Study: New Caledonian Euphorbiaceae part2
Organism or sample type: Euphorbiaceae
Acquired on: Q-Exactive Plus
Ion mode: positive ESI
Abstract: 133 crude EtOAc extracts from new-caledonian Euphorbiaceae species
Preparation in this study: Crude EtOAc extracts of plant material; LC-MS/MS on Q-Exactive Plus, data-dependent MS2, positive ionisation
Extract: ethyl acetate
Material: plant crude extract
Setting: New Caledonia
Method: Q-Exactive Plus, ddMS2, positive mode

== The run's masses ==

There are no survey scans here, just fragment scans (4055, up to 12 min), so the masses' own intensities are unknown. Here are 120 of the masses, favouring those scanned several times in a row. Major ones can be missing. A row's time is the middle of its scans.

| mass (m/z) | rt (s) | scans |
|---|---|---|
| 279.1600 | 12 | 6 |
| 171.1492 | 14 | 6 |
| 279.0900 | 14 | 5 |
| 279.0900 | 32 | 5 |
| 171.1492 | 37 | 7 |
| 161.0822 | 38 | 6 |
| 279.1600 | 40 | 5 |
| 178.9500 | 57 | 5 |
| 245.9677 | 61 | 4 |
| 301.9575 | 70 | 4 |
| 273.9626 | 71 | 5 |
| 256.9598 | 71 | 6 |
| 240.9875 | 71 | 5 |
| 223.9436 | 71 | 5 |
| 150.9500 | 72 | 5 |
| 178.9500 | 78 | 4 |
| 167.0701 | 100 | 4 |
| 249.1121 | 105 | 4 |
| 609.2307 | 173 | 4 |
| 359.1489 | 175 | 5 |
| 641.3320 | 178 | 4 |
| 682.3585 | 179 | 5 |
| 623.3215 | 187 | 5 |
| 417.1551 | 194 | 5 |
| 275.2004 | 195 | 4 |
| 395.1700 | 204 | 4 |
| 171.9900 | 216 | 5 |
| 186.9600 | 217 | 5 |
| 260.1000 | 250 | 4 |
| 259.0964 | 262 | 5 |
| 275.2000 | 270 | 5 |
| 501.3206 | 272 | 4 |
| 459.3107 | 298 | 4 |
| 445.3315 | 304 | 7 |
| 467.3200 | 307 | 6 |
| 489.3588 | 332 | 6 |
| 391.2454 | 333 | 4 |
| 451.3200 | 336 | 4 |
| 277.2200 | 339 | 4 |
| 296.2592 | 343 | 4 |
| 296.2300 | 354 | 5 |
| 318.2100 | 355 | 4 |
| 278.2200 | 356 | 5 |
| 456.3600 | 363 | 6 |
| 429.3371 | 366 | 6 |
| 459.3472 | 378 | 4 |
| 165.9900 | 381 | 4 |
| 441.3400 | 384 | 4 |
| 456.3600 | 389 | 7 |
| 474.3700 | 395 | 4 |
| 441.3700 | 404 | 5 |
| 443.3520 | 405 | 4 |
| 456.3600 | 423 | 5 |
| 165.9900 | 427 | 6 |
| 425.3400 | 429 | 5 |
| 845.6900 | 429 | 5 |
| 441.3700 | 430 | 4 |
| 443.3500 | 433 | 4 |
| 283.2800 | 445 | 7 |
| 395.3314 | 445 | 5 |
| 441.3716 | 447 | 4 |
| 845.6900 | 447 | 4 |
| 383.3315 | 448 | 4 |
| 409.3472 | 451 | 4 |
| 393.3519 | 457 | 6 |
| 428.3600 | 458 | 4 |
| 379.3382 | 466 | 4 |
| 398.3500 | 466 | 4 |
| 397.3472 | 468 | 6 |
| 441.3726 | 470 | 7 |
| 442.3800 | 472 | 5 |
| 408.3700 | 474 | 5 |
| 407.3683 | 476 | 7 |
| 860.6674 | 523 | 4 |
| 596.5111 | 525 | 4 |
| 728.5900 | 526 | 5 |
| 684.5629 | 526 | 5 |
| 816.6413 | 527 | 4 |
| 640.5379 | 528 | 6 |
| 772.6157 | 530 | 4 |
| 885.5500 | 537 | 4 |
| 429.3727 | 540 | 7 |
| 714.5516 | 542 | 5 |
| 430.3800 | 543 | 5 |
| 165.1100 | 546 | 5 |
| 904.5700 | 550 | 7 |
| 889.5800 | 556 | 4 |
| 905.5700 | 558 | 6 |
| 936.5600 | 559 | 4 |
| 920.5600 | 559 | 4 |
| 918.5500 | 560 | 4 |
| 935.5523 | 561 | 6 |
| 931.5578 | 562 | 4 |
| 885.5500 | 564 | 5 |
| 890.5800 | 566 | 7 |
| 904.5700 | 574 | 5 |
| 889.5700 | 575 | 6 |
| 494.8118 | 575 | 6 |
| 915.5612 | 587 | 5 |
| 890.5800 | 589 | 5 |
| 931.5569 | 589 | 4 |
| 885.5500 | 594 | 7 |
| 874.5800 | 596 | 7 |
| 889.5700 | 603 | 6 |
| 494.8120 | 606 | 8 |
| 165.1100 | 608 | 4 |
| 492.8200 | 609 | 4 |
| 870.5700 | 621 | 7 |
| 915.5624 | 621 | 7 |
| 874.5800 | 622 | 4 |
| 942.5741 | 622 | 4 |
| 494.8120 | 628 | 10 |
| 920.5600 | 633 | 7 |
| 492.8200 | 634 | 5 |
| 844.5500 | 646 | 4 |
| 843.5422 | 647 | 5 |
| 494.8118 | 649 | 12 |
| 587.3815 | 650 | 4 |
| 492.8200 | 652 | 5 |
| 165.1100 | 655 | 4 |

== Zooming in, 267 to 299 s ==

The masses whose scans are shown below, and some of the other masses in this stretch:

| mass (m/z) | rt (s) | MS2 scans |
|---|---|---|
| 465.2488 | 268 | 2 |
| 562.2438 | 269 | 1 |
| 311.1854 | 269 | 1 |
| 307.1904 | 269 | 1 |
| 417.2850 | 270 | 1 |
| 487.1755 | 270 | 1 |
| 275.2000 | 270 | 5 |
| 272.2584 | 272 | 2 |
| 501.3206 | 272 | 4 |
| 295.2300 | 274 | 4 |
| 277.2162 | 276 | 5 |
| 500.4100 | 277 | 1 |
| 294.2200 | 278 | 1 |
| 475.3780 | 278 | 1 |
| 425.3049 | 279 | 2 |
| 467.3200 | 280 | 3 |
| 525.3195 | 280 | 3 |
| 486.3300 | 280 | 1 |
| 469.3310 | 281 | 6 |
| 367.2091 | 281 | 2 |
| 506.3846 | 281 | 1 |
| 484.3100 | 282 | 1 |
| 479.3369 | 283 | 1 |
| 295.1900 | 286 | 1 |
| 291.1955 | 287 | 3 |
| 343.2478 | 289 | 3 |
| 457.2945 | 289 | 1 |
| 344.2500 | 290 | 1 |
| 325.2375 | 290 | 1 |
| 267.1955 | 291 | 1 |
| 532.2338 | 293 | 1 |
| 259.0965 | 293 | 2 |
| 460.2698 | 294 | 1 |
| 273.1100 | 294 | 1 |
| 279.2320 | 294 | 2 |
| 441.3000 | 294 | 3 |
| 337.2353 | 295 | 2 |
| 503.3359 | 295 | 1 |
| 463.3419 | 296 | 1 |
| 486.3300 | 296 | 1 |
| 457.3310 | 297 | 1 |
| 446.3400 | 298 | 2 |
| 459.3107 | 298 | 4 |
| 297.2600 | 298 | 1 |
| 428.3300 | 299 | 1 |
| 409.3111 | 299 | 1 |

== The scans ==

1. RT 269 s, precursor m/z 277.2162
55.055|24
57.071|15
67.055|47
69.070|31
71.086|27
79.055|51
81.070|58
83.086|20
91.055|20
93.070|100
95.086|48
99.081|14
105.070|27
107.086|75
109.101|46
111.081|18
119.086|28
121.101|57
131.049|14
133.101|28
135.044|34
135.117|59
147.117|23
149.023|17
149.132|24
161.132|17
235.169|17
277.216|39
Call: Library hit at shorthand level: FA 18:4 | C18H28O2 | [M+H]+. Compound class: fatty acid.
Peaks: m/z 55.055 C4H7+ | m/z 57.071 C4H9+ | m/z 67.055 C5H7+ | m/z 69.070 C5H9+ | m/z 71.086 C5H11+ | m/z 79.055 C6H7+ | m/z 81.070 C6H9+ | m/z 83.086 C6H11+ | m/z 91.055 C7H7+ | m/z 93.070 C7H9+ | m/z 95.086 C7H11+ | m/z 99.081 C6H11O+ | m/z 105.070 C8H9+ | m/z 107.086 C8H11+ | m/z 109.101 C8H13+ | m/z 111.081 C7H11O+ | m/z 119.086 C9H11+ | m/z 135.117 C10H15+ | m/z 147.117 C11H15+ | m/z 149.132 C11H17+ | m/z 161.132 C12H17+ | m/z 277.216 precursor

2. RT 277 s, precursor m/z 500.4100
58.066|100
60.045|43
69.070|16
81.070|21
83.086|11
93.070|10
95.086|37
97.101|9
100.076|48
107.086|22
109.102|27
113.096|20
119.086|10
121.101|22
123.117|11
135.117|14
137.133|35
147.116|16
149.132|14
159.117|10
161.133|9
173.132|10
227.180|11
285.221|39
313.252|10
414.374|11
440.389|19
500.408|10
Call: By mass alone: 161.133 C12H17+, 159.117 C12H15+, 149.132 C11H17+, 137.133 C10H17+, 135.117 C10H15+, 123.117 C9H15+, 119.086 C9H11+, 113.096 C7H13O+, 109.102 C8H13+, 107.086 C8H11+, 100.076 C5H10NO+, 97.101 C7H13+, 95.086 C7H11+, 93.070 C7H9+, 83.086 C6H11+, 81.070 C6H9+, 69.070 C5H9+, 60.045 C2H6NO+, 58.066 C3H8N+.

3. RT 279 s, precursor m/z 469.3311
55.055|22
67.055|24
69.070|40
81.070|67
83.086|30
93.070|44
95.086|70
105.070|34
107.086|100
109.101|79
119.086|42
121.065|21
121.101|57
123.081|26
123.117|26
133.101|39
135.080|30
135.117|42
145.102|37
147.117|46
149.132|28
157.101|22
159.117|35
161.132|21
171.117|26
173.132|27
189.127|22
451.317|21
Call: Level 3: C30H44O4 | [M+H]+ | CC1(C(=O)O)CCC2(C)CCC3(C)C(=C2C1)CC(=O)C1C2(C)CCC(=O)C(C)(C)C2CCC13C or isomer.
Peaks: m/z 67.055 C5H7+ | m/z 69.070 C5H9+ | m/z 81.070 C6H9+ | m/z 93.070 C7H9+ | m/z 95.086 C7H11+ | m/z 105.070 C8H9+ | m/z 107.086 C8H11+ | m/z 109.101 C8H13+ | m/z 119.086 C9H11+ | m/z 121.065 C8H9O+ | m/z 123.081 C8H11O+ | m/z 123.117 C9H15+ | m/z 135.080 C9H11O+ | m/z 135.117 C10H15+ | m/z 145.102 C11H13+ | m/z 147.117 C11H15+ | m/z 149.132 C11H17+ | m/z 157.101 C12H13+ | m/z 159.117 C12H15+ | m/z 161.132 C12H17+ | m/z 171.117 C13H15+ | m/z 173.132 C13H17+

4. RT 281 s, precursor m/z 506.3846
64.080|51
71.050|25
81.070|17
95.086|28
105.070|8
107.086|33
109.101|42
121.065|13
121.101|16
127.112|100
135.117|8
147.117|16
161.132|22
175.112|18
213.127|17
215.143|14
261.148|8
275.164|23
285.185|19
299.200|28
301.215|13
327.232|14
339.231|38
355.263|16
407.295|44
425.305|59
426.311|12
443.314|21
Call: By mass alone: 161.132 C12H17+, 147.117 C11H15+, 135.117 C10H15+, 127.112 C8H15O+, 121.065 C8H9O+, 109.101 C8H13+, 107.086 C8H11+, 105.070 C8H9+, 95.086 C7H11+, 81.070 C6H9+, 71.050 C4H7O+.

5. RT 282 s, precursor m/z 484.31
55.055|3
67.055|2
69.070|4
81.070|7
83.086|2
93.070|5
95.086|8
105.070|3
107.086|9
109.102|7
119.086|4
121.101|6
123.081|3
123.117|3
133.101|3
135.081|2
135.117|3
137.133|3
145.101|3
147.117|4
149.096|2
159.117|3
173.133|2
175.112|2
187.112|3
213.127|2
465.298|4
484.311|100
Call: By mass alone: 173.133 C13H17+, 159.117 C12H15+, 149.096 C10H13O+, 147.117 C11H15+, 145.101 C11H13+, 137.133 C10H17+, 135.117 C10H15+, 135.081 C9H11O+, 123.117 C9H15+, 123.081 C8H11O+, 119.086 C9H11+, 109.102 C8H13+, 107.086 C8H11+, 105.070 C8H9+, 95.086 C7H11+, 93.070 C7H9+, 83.086 C6H11+, 81.070 C6H9+, 69.070 C5H9+, 67.055 C5H7+, 55.055 C4H7+.

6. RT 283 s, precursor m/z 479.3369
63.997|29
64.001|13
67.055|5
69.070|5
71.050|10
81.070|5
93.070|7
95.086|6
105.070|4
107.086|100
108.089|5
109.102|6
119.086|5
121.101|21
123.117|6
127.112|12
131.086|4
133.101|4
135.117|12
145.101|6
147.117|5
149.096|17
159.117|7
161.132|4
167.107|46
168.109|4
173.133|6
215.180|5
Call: By mass alone: 173.133 C13H17+, 159.117 C12H15+, 149.096 C10H13O+, 145.101 C11H13+, 135.117 C10H15+, 127.112 C8H15O+, 123.117 C9H15+, 109.102 C8H13+, 107.086 C8H11+, 95.086 C7H11+, 93.070 C7H9+, 71.050 C4H7O+.

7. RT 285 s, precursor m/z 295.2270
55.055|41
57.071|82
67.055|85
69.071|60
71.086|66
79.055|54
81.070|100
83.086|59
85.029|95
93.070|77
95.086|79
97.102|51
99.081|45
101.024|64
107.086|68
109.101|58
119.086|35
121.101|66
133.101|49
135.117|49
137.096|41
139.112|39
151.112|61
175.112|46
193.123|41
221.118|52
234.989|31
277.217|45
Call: Tentative: FA 18:3;O (C18H30O3, [M+H]+). Compound class: fatty acid.
Peaks: m/z 55.055 C4H7+ | m/z 57.071 C4H9+ | m/z 67.055 C5H7+ | m/z 69.071 C5H9+ | m/z 71.086 C5H11+ | m/z 79.055 C6H7+ | m/z 81.070 C6H9+ | m/z 83.086 C6H11+ | m/z 93.070 C7H9+ | m/z 95.086 C7H11+ | m/z 97.102 C7H13+ | m/z 99.081 C6H11O+ | m/z 107.086 C8H11+ | m/z 109.101 C8H13+ | m/z 119.086 C9H11+ | m/z 135.117 C10H15+ | m/z 137.096 C9H13O+ | m/z 151.112 C10H15O+ | m/z 277.217 C18H29O2+ (loss of H2O)

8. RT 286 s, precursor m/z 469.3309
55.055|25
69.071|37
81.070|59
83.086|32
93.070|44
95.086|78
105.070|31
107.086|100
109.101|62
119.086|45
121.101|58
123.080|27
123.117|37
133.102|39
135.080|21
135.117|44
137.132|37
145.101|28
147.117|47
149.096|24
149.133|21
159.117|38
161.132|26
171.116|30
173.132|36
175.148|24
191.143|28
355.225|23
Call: C30H44O4, [M+H]+: C1(C)(C)C(=O)CCC2(C)C1CCC1(C)C2C(=O)CC2=C3CC(C)(C(=O)O)CCC3(C)CCC21C or an isomer (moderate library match).
Peaks: m/z 69.071 C5H9+ | m/z 81.070 C6H9+ | m/z 93.070 C7H9+ | m/z 95.086 C7H11+ | m/z 105.070 C8H9+ | m/z 107.086 C8H11+ | m/z 109.101 C8H13+ | m/z 119.086 C9H11+ | m/z 123.080 C8H11O+ | m/z 123.117 C9H15+ | m/z 135.080 C9H11O+ | m/z 135.117 C10H15+ | m/z 145.101 C11H13+ | m/z 147.117 C11H15+ | m/z 149.096 C10H13O+ | m/z 149.133 C11H17+ | m/z 159.117 C12H15+ | m/z 161.132 C12H17+ | m/z 171.116 C13H15+ | m/z 173.132 C13H17+ | m/z 175.148 C13H19+

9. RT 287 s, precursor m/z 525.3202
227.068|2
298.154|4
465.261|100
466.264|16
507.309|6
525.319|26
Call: Unknown.

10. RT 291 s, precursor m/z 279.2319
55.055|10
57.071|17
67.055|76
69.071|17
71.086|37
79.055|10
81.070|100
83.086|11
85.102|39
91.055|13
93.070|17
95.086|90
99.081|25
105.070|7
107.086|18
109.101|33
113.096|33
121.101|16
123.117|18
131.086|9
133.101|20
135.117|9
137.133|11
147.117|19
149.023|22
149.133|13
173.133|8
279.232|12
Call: [M+H-H2O]+ of FA 18:2;O, C18H32O3; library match, given at the level the spectrum supports. Class: fatty acid.
Peaks: m/z 55.055 C4H7+ | m/z 57.071 C4H9+ | m/z 67.055 C5H7+ | m/z 69.071 C5H9+ | m/z 71.086 C5H11+ | m/z 79.055 C6H7+ | m/z 81.070 C6H9+ | m/z 83.086 C6H11+ | m/z 85.102 C6H13+ | m/z 91.055 C7H7+ | m/z 93.070 C7H9+ | m/z 95.086 C7H11+ | m/z 99.081 C6H11O+ | m/z 105.070 C8H9+ | m/z 107.086 C8H11+ | m/z 109.101 C8H13+ | m/z 113.096 C7H13O+ | m/z 123.117 C9H15+ | m/z 131.086 C10H11+ | m/z 135.117 C10H15+ | m/z 137.133 C10H17+ | m/z 147.117 C11H15+ | m/z 149.133 C11H17+ | m/z 279.232 precursor

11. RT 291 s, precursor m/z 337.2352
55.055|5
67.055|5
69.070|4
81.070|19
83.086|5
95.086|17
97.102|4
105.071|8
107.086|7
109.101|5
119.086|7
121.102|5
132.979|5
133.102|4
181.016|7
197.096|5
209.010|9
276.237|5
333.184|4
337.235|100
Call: By mass alone: 119.086 C9H11+, 109.101 C8H13+, 107.086 C8H11+, 105.071 C8H9+, 95.086 C7H11+, 83.086 C6H11+, 81.070 C6H9+, 69.070 C5H9+, 67.055 C5H7+, 55.055 C4H7+.

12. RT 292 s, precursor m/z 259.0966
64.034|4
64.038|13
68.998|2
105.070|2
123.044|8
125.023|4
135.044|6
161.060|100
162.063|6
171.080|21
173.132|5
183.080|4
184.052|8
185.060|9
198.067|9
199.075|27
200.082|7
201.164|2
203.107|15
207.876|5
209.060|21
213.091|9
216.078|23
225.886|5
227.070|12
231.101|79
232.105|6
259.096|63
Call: Neutral formula C15H14O4 ([M+H]+); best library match Yangonin, SMILES COc1ccc(C=Cc2cc(OC)cc(=O)o2)cc1. Class: Phenylpropanoids and polyketides / Kavalactones.
Peaks: m/z 68.998 C3HO2+ | m/z 123.044 C7H7O2+ | m/z 125.023 C6H5O3+ | m/z 135.044 C8H7O2+ | m/z 161.060 C10H9O2+ (loss of C5H6O2) | m/z 171.080 C12H11O+ (loss of C3H4O3) | m/z 183.080 C13H11O+ (loss of C2H4O3) | m/z 185.060 C12H9O2+ (loss of C3H6O2) | m/z 199.075 C13H11O2+ (loss of C2H4O2) | m/z 203.107 C13H15O2+ (loss of C2O2) | m/z 209.060 C14H9O2+ | m/z 213.091 C14H13O2+ (loss of CH2O2) | m/z 216.078 C13H12O3+• | m/z 227.070 C14H11O3+ (loss of CH4O) | m/z 231.101 C14H15O3+ (loss of CO) | m/z 259.096 precursor

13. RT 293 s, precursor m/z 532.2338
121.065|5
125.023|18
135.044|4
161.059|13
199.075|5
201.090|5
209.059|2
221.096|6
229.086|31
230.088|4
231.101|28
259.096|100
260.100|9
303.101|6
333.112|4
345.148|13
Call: By mass alone: 125.023 C6H5O3+, 121.065 C8H9O+.

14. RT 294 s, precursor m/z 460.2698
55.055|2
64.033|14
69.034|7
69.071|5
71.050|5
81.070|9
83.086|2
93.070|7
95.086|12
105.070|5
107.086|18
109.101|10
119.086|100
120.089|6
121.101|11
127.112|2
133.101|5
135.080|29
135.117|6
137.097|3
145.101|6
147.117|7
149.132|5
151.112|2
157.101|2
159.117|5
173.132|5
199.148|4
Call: By mass alone: 173.132 C13H17+, 147.117 C11H15+, 145.101 C11H13+, 135.117 C10H15+, 135.080 C9H11O+, 119.086 C9H11+, 109.101 C8H13+, 107.086 C8H11+, 95.086 C7H11+, 93.070 C7H9+, 81.070 C6H9+, 71.050 C4H7O+, 69.071 C5H9+, 69.034 C4H5O+. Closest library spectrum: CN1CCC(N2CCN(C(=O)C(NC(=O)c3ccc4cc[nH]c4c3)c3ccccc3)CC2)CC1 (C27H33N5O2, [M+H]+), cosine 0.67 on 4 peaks; too weak to name it.

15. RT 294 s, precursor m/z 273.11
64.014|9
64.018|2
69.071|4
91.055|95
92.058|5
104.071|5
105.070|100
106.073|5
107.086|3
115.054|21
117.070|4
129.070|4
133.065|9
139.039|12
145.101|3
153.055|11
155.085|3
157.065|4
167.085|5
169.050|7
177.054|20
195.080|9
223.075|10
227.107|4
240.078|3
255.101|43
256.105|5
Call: By mass alone: 115.054 C9H7+, 105.070 C8H9+, 91.055 C7H7+. Commonly read as 91.055 (benzyl or tropylium), though other structures fit.

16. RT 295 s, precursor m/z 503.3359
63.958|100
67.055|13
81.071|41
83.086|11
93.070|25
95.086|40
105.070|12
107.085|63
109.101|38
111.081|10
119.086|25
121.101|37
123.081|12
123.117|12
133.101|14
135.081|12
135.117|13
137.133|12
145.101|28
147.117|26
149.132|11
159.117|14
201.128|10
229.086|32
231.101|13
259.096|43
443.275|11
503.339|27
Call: By mass alone: 147.117 C11H15+, 145.101 C11H13+, 137.133 C10H17+, 135.117 C10H15+, 135.081 C9H11O+, 123.117 C9H15+, 123.081 C8H11O+, 119.086 C9H11+, 111.081 C7H11O+, 109.101 C8H13+, 107.085 C8H11+, 105.070 C8H9+, 95.086 C7H11+, 93.070 C7H9+, 83.086 C6H11+, 81.071 C6H9+, 67.055 C5H7+.

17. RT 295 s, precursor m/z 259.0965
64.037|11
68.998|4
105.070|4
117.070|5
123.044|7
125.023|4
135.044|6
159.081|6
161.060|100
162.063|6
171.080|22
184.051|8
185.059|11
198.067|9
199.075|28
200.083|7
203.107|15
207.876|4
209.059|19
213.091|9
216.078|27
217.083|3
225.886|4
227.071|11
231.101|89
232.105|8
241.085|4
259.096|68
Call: Yangonin, C15H14O4, [M+H]+, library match (level 2). SMILES COc1ccc(C=Cc2cc(OC)cc(=O)o2)cc1. Compound class: Phenylpropanoids and polyketides > Kavalactones.
Peaks: m/z 68.998 C3HO2+ | m/z 123.044 C7H7O2+ | m/z 125.023 C6H5O3+ | m/z 135.044 C8H7O2+ | m/z 159.081 C11H11O+ | m/z 161.060 C10H9O2+ (loss of C5H6O2) | m/z 171.080 C12H11O+ (loss of C3H4O3) | m/z 185.059 C12H9O2+ (loss of C3H6O2) | m/z 199.075 C13H11O2+ (loss of C2H4O2) | m/z 203.107 C13H15O2+ (loss of C2O2) | m/z 209.059 C14H9O2+ | m/z 213.091 C14H13O2+ (loss of CH2O2) | m/z 216.078 C13H12O3+• | m/z 227.071 C14H11O3+ (loss of CH4O) | m/z 231.101 C14H15O3+ (loss of CO) | m/z 259.096 precursor

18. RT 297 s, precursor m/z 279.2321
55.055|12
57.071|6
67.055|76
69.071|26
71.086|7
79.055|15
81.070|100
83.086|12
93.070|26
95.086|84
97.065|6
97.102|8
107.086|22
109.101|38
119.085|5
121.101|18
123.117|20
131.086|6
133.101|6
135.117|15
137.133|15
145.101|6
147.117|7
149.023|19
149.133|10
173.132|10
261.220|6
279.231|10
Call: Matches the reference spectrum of FA 18:2;O: C18H32O3, ion [M+H-H2O]+. The places of the oxygens and of any double bond are not determined. Belongs to fatty acid.
Peaks: m/z 55.055 C4H7+ | m/z 57.071 C4H9+ | m/z 67.055 C5H7+ | m/z 69.071 C5H9+ | m/z 71.086 C5H11+ | m/z 79.055 C6H7+ | m/z 81.070 C6H9+ | m/z 83.086 C6H11+ | m/z 93.070 C7H9+ | m/z 95.086 C7H11+ | m/z 97.065 C6H9O+ | m/z 97.102 C7H13+ | m/z 107.086 C8H11+ | m/z 109.101 C8H13+ | m/z 119.085 C9H11+ | m/z 123.117 C9H15+ | m/z 131.086 C10H11+ | m/z 135.117 C10H15+ | m/z 137.133 C10H17+ | m/z 145.101 C11H13+ | m/z 147.117 C11H15+ | m/z 149.133 C11H17+ | m/z 279.231 precursor

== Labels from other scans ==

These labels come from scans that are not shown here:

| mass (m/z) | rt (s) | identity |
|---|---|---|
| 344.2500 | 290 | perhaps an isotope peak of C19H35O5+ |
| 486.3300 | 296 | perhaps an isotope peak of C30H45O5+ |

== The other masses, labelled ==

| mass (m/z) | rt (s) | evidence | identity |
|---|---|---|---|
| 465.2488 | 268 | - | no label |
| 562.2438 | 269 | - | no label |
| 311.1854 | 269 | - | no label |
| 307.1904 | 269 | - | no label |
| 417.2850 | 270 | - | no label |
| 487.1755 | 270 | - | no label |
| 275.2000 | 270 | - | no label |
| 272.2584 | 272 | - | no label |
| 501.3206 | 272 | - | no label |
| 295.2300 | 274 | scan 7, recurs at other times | tentatively FA 18:3;O or an isomer, C18H30O3 [M+H]+ (perhaps background, or a peak's tail) |
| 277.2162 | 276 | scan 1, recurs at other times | putatively FA 18:4, C18H28O2 [M+H]+ (perhaps background, or a peak's tail) |
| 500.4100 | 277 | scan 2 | no label |
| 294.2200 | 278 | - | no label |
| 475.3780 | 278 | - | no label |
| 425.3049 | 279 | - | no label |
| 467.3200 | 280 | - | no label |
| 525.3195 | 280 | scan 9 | no label |
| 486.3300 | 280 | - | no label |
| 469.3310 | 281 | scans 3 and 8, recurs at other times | tentatively CC1(C(=O)O)CCC2(C)CCC3(C)C(=C2C1)CC(=O)C1C2(C)CCC(=O)C(C)(C)C2CCC13C or an isomer, C30H44O4 [M+H]+ (perhaps background, or a peak's tail) |
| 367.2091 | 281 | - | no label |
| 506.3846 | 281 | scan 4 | no label |
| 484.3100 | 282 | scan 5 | no label |
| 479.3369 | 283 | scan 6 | no label |
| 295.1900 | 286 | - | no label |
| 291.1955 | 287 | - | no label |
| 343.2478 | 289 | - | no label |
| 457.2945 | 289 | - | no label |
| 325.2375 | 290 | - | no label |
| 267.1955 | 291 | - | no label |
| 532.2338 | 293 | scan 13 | no label |
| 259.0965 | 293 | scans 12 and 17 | putatively Yangonin, C15H14O4 [M+H]+ |
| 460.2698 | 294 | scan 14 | no label |
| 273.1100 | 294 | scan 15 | no label |
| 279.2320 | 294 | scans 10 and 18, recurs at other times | putatively FA 18:2;O, C18H32O3 [M+H-H2O]+ (perhaps background, or a peak's tail) |
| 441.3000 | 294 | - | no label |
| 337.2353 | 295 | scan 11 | no label |
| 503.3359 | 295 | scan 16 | no label |
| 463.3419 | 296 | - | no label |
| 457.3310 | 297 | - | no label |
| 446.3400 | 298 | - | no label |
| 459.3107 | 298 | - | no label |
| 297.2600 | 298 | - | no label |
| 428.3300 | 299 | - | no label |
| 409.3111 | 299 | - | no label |